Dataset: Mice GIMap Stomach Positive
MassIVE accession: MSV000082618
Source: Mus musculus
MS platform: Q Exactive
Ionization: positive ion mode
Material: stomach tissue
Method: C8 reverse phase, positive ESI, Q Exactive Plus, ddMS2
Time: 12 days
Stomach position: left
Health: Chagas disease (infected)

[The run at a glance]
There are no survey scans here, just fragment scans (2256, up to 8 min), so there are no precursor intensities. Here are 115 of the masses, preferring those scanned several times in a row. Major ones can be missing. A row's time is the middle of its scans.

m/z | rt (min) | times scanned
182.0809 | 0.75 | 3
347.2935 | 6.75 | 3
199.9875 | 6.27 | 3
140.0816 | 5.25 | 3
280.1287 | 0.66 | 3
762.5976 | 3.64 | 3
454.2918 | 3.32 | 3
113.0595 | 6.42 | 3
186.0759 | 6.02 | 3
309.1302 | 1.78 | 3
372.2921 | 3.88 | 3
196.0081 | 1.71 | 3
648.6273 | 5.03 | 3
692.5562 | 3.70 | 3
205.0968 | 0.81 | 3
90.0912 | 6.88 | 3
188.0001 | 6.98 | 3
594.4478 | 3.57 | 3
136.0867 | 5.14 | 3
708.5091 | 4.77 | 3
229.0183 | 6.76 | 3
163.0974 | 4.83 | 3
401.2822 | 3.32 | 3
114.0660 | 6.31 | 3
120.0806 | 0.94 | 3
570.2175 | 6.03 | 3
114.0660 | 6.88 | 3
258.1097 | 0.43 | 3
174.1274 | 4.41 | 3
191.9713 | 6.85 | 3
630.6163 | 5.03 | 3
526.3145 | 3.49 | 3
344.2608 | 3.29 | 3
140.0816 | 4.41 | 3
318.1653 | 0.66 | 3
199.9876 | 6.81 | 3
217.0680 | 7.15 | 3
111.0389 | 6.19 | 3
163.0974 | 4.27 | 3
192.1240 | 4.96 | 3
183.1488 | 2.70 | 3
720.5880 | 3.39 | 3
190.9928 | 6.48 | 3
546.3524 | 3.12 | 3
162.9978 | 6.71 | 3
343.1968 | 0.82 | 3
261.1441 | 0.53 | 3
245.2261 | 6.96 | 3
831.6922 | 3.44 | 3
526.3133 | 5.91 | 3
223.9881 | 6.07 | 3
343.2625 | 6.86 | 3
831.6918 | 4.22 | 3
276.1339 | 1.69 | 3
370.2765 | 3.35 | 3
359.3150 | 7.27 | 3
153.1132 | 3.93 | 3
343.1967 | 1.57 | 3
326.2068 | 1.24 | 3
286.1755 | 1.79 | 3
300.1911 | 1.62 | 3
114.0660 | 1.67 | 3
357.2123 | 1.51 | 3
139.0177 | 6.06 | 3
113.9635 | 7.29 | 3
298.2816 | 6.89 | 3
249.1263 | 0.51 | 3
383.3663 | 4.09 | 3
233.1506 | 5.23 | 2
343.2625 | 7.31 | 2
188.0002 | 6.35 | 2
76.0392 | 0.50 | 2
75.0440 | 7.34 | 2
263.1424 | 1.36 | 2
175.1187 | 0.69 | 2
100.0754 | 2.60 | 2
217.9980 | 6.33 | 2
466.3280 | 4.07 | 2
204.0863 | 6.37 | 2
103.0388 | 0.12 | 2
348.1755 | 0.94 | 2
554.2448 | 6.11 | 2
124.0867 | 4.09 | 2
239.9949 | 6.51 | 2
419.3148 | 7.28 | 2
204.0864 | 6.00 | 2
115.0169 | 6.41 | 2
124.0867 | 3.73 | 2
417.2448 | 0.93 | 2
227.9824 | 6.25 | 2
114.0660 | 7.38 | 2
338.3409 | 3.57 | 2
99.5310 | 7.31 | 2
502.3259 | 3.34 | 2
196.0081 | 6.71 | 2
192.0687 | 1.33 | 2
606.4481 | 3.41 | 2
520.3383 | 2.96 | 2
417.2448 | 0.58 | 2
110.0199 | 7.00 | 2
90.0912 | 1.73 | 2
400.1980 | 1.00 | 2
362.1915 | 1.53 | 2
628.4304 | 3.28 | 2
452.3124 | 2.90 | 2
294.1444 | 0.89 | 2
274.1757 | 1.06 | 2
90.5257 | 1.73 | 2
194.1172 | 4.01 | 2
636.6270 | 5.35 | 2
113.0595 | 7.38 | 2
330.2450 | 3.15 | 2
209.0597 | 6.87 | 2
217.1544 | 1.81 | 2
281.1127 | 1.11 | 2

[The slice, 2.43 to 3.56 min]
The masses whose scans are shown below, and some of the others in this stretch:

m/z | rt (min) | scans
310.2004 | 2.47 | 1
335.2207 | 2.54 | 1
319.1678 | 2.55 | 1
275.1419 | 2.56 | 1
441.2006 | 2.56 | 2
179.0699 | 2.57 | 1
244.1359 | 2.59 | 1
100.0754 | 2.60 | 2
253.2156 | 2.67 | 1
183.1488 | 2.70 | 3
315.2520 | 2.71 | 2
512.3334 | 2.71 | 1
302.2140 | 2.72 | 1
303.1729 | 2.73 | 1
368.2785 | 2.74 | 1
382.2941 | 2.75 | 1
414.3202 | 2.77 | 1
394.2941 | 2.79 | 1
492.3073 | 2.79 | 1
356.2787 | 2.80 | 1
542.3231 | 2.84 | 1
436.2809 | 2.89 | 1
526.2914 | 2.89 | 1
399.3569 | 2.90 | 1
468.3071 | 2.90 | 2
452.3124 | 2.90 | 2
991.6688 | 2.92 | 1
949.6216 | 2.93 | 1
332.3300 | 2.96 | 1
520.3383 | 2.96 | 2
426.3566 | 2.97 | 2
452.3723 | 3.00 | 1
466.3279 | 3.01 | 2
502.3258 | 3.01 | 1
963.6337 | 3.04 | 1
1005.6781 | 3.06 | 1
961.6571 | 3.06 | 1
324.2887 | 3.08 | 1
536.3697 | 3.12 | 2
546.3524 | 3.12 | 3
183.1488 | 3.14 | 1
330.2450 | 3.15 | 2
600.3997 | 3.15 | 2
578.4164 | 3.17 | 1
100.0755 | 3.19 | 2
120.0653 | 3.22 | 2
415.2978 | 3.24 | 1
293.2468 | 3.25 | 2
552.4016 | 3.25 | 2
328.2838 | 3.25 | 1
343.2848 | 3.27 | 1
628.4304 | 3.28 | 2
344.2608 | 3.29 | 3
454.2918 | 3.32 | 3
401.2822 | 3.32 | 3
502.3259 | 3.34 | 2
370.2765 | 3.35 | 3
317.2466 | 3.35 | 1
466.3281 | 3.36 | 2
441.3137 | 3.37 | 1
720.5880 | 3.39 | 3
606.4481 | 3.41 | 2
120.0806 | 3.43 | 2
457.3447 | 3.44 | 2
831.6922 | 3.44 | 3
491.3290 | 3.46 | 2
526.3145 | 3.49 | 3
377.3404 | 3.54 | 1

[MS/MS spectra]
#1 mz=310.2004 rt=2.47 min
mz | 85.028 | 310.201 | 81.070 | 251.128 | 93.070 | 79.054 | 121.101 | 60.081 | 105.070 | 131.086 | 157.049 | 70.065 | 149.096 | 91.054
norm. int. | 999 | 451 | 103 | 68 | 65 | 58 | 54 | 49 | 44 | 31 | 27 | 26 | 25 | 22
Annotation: Assigned ions: 251.128 C14H19O4+, 121.101 C9H13+, 93.070 C7H9+, 85.028 C4H5O2+, 81.070 C6H9+, 79.054 C6H7+. acylcarnitine; CAR 10:3; C17H27NO4; [M+H]+.

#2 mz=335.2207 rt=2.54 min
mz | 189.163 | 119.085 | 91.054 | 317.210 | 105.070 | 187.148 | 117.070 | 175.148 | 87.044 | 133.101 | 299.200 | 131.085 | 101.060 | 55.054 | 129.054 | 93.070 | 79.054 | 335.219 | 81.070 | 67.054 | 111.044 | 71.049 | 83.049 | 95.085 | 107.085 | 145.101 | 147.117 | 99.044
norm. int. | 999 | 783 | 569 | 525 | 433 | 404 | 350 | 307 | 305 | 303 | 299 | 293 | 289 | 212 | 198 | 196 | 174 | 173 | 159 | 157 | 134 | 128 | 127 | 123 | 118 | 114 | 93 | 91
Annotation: Peaks explained: 317.210 C20H29O3+, 189.163 C14H21+, 187.148 C14H19+, 119.085 C9H11+, 105.070 C8H9+, 91.054 C7H7+. Composition C20H31O4+; not identified further.

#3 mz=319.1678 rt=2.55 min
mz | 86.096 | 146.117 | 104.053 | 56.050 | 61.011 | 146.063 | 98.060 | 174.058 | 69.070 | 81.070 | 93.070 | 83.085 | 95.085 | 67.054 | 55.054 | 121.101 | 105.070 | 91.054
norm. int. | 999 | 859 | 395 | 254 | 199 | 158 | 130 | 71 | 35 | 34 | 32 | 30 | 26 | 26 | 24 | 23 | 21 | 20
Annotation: Assigned product ions: 146.117 C7H16NO2+, 104.053 C4H10NS+, 86.096 C5H12N+, 56.050 C3H6N+. C14H27N2O4S+; most likely C14H26N2O4S as [M+H]+. No structure assigned. Class: Carboxylic acids and derivatives.
Chance of each structure for C14H26N2O4S [M+H]+: 0.20 COC(=O)C(CC(C)C)NC(=O)C(CCSC)NC(C)=O (in silico); 0.80 other

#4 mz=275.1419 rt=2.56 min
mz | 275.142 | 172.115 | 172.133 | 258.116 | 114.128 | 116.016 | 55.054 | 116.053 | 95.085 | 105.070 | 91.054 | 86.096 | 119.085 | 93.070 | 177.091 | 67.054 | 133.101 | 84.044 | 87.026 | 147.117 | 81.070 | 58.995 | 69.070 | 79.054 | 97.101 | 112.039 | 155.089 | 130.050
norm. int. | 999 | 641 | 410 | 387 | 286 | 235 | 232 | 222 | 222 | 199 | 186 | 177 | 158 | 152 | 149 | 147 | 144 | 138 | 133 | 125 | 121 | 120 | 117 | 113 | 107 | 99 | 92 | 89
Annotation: Assigned product ions: 258.116 C12H20NO3S+, 172.133 C9H18NO2+, 172.115 C9H18NS+. C12H23N2O3S+; most likely C12H22N2O3S as [M+H]+. No structure assigned. Class: Carboxylic acids and derivatives.
Chance of each structure for C12H22N2O3S [M+H]+: 0.19 CCCCCCC1NC(C(=O)NCC(=O)O)CS1 (in silico); 0.81 other

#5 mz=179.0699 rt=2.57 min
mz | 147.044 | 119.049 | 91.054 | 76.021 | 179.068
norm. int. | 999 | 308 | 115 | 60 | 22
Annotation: Assigned ions: 147.044 C9H7O2+, 119.049 C8H7O+, 91.054 C7H7+. Composition C10H11O3+; not identified further. Class: Cinnamic acids and derivatives.

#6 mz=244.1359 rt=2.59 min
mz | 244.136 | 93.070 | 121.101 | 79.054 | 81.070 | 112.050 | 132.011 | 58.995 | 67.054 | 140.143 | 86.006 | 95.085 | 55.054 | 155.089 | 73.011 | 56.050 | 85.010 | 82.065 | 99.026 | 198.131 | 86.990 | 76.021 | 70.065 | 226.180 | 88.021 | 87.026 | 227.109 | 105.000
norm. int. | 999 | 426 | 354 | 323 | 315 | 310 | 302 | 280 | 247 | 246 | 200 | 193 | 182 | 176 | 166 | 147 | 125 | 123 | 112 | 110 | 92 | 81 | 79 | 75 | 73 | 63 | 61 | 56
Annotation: Composition C12H22NO2S+; not identified further.

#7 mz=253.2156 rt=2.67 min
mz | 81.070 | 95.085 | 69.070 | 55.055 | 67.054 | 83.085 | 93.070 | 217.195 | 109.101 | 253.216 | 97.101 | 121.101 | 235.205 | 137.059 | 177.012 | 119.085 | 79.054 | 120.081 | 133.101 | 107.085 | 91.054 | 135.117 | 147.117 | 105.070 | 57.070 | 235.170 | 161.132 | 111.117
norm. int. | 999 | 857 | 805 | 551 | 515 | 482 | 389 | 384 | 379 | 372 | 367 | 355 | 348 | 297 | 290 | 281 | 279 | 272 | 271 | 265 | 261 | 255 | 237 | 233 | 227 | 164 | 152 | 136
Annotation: Formula only (level 4): ion C16H29O2+; adduct uncertain.

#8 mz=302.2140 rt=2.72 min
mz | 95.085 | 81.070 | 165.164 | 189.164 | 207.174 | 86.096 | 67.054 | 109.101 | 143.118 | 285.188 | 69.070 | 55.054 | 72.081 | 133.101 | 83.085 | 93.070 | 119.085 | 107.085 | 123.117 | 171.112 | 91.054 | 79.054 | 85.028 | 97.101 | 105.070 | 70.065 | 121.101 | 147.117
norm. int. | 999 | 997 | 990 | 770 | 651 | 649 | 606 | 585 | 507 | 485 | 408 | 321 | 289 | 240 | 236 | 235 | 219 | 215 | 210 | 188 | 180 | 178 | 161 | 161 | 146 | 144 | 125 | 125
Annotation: Fragments: 95.085 C7H11+, 81.070 C6H9+. Best ion formula, uncertain: C16H32NO2S+.

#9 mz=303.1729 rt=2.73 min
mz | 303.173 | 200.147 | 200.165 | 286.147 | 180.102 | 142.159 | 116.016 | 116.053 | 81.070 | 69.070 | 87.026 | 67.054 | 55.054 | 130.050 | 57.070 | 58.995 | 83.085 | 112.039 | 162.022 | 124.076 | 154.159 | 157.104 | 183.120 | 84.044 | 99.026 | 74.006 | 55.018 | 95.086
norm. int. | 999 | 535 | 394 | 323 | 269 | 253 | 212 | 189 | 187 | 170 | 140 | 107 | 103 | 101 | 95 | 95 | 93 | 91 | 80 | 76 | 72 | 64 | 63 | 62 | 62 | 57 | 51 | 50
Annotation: Fragment formulas: 200.165 C11H22NO2+, 200.147 C11H22NS+. Composition C14H27N2O3S+; not identified further. Class: Carboxylic acids and derivatives.

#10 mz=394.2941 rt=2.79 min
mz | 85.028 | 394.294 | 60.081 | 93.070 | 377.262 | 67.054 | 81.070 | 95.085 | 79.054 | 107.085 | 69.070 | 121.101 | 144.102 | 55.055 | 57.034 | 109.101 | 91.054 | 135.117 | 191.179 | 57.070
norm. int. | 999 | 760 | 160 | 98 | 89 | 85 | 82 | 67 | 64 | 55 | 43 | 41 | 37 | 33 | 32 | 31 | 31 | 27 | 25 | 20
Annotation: Peaks explained: 85.028 C4H5O2+, 60.081 C3H10N+. Composition C23H40NO4+; not identified further.

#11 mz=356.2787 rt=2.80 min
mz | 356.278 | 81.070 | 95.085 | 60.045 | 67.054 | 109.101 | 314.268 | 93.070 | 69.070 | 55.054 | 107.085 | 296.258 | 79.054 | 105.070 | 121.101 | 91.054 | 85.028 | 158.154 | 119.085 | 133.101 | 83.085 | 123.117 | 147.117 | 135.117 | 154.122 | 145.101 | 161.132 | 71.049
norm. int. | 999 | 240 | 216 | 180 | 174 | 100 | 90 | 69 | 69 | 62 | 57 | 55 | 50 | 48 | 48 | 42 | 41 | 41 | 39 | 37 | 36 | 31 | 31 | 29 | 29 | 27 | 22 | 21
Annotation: Assigned product ions: 95.085 C7H11+, 81.070 C6H9+, 60.045 C2H6NO+. Composition C20H38NO4+; not identified further.

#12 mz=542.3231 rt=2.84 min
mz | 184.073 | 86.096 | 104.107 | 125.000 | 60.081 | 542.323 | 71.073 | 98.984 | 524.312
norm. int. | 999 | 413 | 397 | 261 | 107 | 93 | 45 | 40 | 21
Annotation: Fragment formulas: 184.073 C5H15NO4P+, 86.096 C5H12N+. Level 3: LPC 20:5 | C28H48NO7P | [M+H]+.

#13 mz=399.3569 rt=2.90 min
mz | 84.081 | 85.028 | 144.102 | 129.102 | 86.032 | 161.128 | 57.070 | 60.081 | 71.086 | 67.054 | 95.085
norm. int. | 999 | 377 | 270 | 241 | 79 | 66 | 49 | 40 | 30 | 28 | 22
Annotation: Assigned ions: 161.128 C7H17N2O2+, 144.102 C7H14NO2+, 129.102 C6H13N2O+, 84.081 C5H10N+. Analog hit: a known compound | CCCCCCCCCCCCCCCC(=O)NCCCCC(N)C(=O)O | [M+H]+ | delta +14.0157 | +CH2. Formula C23H46N2O3, [M+H]+. Most simply one more CH2 (methylated form or homolog), position undetermined. The formula is firmer than the structure.

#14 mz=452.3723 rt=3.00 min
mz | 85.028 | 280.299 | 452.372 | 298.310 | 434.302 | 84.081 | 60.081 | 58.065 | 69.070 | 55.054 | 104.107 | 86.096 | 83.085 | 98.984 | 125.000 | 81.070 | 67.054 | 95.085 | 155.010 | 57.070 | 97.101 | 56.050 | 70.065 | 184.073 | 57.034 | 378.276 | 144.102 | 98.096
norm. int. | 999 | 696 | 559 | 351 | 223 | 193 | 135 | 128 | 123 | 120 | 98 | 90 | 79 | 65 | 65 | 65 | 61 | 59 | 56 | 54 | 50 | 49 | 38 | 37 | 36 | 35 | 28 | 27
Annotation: Assigned ions: 298.310 C19H40NO+, 280.299 C19H38N+, 85.028 C4H5O2+, 84.081 C5H10N+, 60.081 C3H10N+, 58.065 C3H8N+. acylcarnitine; CAR 20:2; C27H49NO4; [M+H]+.

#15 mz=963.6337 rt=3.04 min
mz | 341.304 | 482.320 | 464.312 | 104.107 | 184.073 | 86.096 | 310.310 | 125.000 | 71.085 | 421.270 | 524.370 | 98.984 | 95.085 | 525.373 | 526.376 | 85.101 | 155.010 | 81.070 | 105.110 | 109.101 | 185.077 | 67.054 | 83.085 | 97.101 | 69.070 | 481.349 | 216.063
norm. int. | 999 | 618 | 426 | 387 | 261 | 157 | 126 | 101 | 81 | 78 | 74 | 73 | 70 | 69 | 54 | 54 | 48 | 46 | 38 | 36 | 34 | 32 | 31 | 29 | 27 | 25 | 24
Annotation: Possibly a dimer of the ion at 482.320. Fragments with one fitting formula: 104.107 C5H14NO+, 95.085 C7H11+, 86.096 C5H12N+, 85.101 C6H13+, 71.085 C5H11+. Possible markers: 104.107 (choline).

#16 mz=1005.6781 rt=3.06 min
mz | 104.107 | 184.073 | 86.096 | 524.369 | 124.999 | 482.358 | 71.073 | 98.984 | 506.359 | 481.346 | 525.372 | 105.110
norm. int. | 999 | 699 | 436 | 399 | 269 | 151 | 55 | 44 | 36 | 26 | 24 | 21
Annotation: Fragments with one fitting formula: 104.107 C5H14NO+, 86.096 C5H12N+. Possible markers: 104.107 (choline).

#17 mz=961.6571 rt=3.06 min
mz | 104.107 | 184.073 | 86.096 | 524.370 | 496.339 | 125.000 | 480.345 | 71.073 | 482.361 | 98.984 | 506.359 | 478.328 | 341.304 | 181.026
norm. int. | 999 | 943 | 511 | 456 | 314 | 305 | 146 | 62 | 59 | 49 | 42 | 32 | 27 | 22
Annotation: Fragments with one fitting formula: 104.107 C5H14NO+, 86.096 C5H12N+. Possible markers: 104.107 (choline).

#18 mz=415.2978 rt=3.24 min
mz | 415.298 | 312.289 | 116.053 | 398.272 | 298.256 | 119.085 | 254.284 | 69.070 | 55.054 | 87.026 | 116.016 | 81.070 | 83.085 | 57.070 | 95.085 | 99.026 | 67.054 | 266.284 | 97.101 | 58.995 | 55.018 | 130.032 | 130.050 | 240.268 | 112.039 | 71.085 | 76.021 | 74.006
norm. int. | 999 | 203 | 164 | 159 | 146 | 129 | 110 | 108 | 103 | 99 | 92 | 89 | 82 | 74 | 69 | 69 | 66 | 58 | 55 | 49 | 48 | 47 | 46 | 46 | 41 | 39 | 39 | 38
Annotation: Fragments: 312.289 C19H38NO2+, 116.053 C5H10NS+. C22H43N2O3S+; most likely C22H42N2O3S as [M+H]+. No structure assigned.
Chance of each structure for C22H42N2O3S [M+H]+: 0.17 CCCCCCCCCCCCCCCC1NC(C(=O)NC(C)C(=O)O)CS1 (in silico); 0.83 other

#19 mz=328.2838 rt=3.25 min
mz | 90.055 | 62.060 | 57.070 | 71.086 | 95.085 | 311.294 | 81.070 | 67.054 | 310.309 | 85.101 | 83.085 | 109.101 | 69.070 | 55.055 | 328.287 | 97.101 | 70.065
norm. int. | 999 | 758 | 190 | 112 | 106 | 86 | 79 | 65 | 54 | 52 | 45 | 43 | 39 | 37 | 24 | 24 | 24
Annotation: Assigned product ions: 90.055 C3H8NO2+, 62.060 C2H8NO+. C19H38NO3+; most likely C19H37NO3 as [M+H]+. No structure assigned. Class: Carboxylic acids and derivatives.
Chance of each structure for C19H37NO3 [M+H]+: 0.27 Ala-C16:0, CCCCCCCCCCCCCCCC(=O)NC(C)C(=O)O; 0.05 C16:0-NAGME, CCCCCCCCCCCCCCCC(=O)NCC(=O)OC; 0.68 other

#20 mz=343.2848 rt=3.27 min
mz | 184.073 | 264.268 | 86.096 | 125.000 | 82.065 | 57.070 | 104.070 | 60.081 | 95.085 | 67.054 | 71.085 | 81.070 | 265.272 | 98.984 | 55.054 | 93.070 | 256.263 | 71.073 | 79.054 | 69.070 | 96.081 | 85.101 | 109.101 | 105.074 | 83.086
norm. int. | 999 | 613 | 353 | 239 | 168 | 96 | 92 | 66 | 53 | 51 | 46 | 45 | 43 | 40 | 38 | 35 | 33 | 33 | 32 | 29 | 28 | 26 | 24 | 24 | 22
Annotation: Fragments with one fitting formula: 104.070 C4H10NO2+, 86.096 C5H12N+, 82.065 C5H8N+, 60.081 C3H10N+, 57.070 C4H9+.

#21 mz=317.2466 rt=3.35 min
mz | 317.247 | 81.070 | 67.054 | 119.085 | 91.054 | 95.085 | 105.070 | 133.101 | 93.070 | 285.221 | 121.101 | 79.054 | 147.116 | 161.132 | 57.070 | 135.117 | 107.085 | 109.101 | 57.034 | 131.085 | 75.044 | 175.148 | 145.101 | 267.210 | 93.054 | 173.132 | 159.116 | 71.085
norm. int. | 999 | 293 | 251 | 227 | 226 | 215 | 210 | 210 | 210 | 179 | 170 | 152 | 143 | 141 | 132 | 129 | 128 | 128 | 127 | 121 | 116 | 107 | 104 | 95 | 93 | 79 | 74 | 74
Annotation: Assigned product ions: 119.085 C9H11+, 91.054 C7H7+, 81.070 C6H9+, 67.054 C5H7+. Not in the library, but it fragments like 6-pentadeca-1,3,6,9-tetraenyloxan-2-one (CCCCCC=CCC=CCC=CC=CC1CCCC(=O)O1) offset by +14.0157 = +CH2. That gives C21H32O2 ([M+H]+). Likely change: one more CH2 (methylated form or homolog). Treat the relationship as a lead only.

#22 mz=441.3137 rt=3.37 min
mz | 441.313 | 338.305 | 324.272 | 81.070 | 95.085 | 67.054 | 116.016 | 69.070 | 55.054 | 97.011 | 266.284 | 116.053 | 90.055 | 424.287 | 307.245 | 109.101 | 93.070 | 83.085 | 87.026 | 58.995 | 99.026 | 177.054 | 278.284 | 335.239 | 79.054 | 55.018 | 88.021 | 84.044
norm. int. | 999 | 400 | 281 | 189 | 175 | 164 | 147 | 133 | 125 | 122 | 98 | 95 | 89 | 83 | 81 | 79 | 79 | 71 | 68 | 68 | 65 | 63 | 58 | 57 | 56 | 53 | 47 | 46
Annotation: Fragment formulas: 338.305 C21H40NO2+, 324.272 C20H38NS+, 116.016 C4H6NOS+, 95.085 C7H11+, 81.070 C6H9+, 67.054 C5H7+. Best ion formula, uncertain: C24H45N2O3S+.

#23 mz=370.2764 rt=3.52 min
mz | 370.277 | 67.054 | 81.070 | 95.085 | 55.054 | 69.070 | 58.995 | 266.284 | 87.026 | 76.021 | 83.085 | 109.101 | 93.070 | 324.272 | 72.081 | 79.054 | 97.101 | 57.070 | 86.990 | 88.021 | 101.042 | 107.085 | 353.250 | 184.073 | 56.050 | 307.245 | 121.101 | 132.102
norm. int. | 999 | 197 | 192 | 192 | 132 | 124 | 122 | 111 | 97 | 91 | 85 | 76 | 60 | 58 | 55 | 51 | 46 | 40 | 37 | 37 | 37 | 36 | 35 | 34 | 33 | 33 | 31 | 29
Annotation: Fragments: 95.085 C7H11+, 81.070 C6H9+, 69.070 C5H9+, 67.054 C5H7+, 58.995 C2H3S+, 55.054 C4H7+. Best ion formula, uncertain: C21H40NO2S+.
Chance of each structure for C21H39NO2S [M+H]+: 0.16 CCCCCCCCC=CCCCCCCCC1NC(C(=O)O)CS1 (in silico); 0.84 other

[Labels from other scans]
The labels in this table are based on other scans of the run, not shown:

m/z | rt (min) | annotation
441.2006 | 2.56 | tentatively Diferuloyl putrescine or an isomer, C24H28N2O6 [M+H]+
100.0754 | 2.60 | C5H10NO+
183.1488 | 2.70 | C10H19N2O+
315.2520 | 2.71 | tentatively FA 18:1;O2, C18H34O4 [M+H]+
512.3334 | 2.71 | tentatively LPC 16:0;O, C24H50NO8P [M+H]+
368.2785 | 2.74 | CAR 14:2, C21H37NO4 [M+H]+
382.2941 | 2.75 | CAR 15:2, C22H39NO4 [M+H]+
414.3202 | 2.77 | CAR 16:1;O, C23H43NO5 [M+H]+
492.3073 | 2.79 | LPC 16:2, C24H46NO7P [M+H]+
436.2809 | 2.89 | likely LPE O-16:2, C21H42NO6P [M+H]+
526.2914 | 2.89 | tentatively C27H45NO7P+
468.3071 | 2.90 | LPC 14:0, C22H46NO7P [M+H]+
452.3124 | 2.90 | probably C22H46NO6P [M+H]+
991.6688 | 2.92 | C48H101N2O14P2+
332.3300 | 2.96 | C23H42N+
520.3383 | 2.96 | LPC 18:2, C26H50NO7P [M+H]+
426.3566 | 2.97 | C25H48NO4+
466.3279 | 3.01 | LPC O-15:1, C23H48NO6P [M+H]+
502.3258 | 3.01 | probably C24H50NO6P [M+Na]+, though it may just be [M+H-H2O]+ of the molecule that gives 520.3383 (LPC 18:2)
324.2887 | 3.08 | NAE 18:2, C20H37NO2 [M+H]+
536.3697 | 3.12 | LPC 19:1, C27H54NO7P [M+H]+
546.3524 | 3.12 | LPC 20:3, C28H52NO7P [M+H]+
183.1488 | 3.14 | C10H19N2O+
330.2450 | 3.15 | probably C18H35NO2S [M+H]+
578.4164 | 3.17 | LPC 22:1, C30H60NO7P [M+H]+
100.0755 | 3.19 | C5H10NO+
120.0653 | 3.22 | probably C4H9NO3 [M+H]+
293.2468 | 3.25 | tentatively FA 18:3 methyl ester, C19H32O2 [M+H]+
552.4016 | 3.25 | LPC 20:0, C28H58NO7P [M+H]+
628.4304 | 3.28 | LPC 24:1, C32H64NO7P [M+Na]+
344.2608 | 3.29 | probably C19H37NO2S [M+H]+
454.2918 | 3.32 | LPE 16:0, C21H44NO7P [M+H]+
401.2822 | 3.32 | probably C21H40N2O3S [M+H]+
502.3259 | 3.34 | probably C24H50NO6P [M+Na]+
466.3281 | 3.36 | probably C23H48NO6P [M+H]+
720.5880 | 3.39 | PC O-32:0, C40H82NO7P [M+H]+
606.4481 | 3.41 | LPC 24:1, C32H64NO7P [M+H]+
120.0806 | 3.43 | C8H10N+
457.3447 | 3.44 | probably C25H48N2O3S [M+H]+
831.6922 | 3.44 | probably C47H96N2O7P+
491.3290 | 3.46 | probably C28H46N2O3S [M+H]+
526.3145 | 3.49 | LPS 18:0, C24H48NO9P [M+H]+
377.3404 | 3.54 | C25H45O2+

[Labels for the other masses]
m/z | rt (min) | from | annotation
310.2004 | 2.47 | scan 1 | CAR 10:3, C17H27NO4 [M+H]+
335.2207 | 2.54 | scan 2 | C20H31O4+
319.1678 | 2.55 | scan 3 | probably C14H26N2O4S [M+H]+
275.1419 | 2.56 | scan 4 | probably C12H22N2O3S [M+H]+
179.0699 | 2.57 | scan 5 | C10H11O3+
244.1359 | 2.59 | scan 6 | C12H22NO2S+
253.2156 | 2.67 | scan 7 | C16H29O2+
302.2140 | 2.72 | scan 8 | tentatively C16H32NO2S+
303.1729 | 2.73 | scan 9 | C14H27N2O3S+
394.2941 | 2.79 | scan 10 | C23H40NO4+
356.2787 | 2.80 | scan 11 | C20H38NO4+
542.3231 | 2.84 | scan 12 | LPC 20:5, C28H48NO7P [M+H]+
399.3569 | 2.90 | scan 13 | probably C23H46N2O3 [M+H]+
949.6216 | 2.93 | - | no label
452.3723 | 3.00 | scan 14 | CAR 20:2, C27H49NO4 [M+H]+
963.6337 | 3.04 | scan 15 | no label
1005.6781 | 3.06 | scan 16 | no label
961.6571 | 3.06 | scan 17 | no label
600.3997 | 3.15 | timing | probably [M+Na]+ of the molecule that gives 578.4164 (LPC 22:1)
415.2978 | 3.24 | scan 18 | probably C22H42N2O3S [M+H]+
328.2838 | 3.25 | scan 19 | probably C19H37NO3 [M+H]+
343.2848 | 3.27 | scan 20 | no label
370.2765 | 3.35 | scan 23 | tentatively C21H40NO2S+
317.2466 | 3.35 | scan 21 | probably C21H32O2 [M+H]+
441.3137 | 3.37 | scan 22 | tentatively C24H45N2O3S+

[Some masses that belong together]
- At 3.17 min, 2 masses probably come from one molecule, LPC 22:1 (C30H60NO7P): 578.4164 [M+H]+ and 600.3997 [M+Na]+.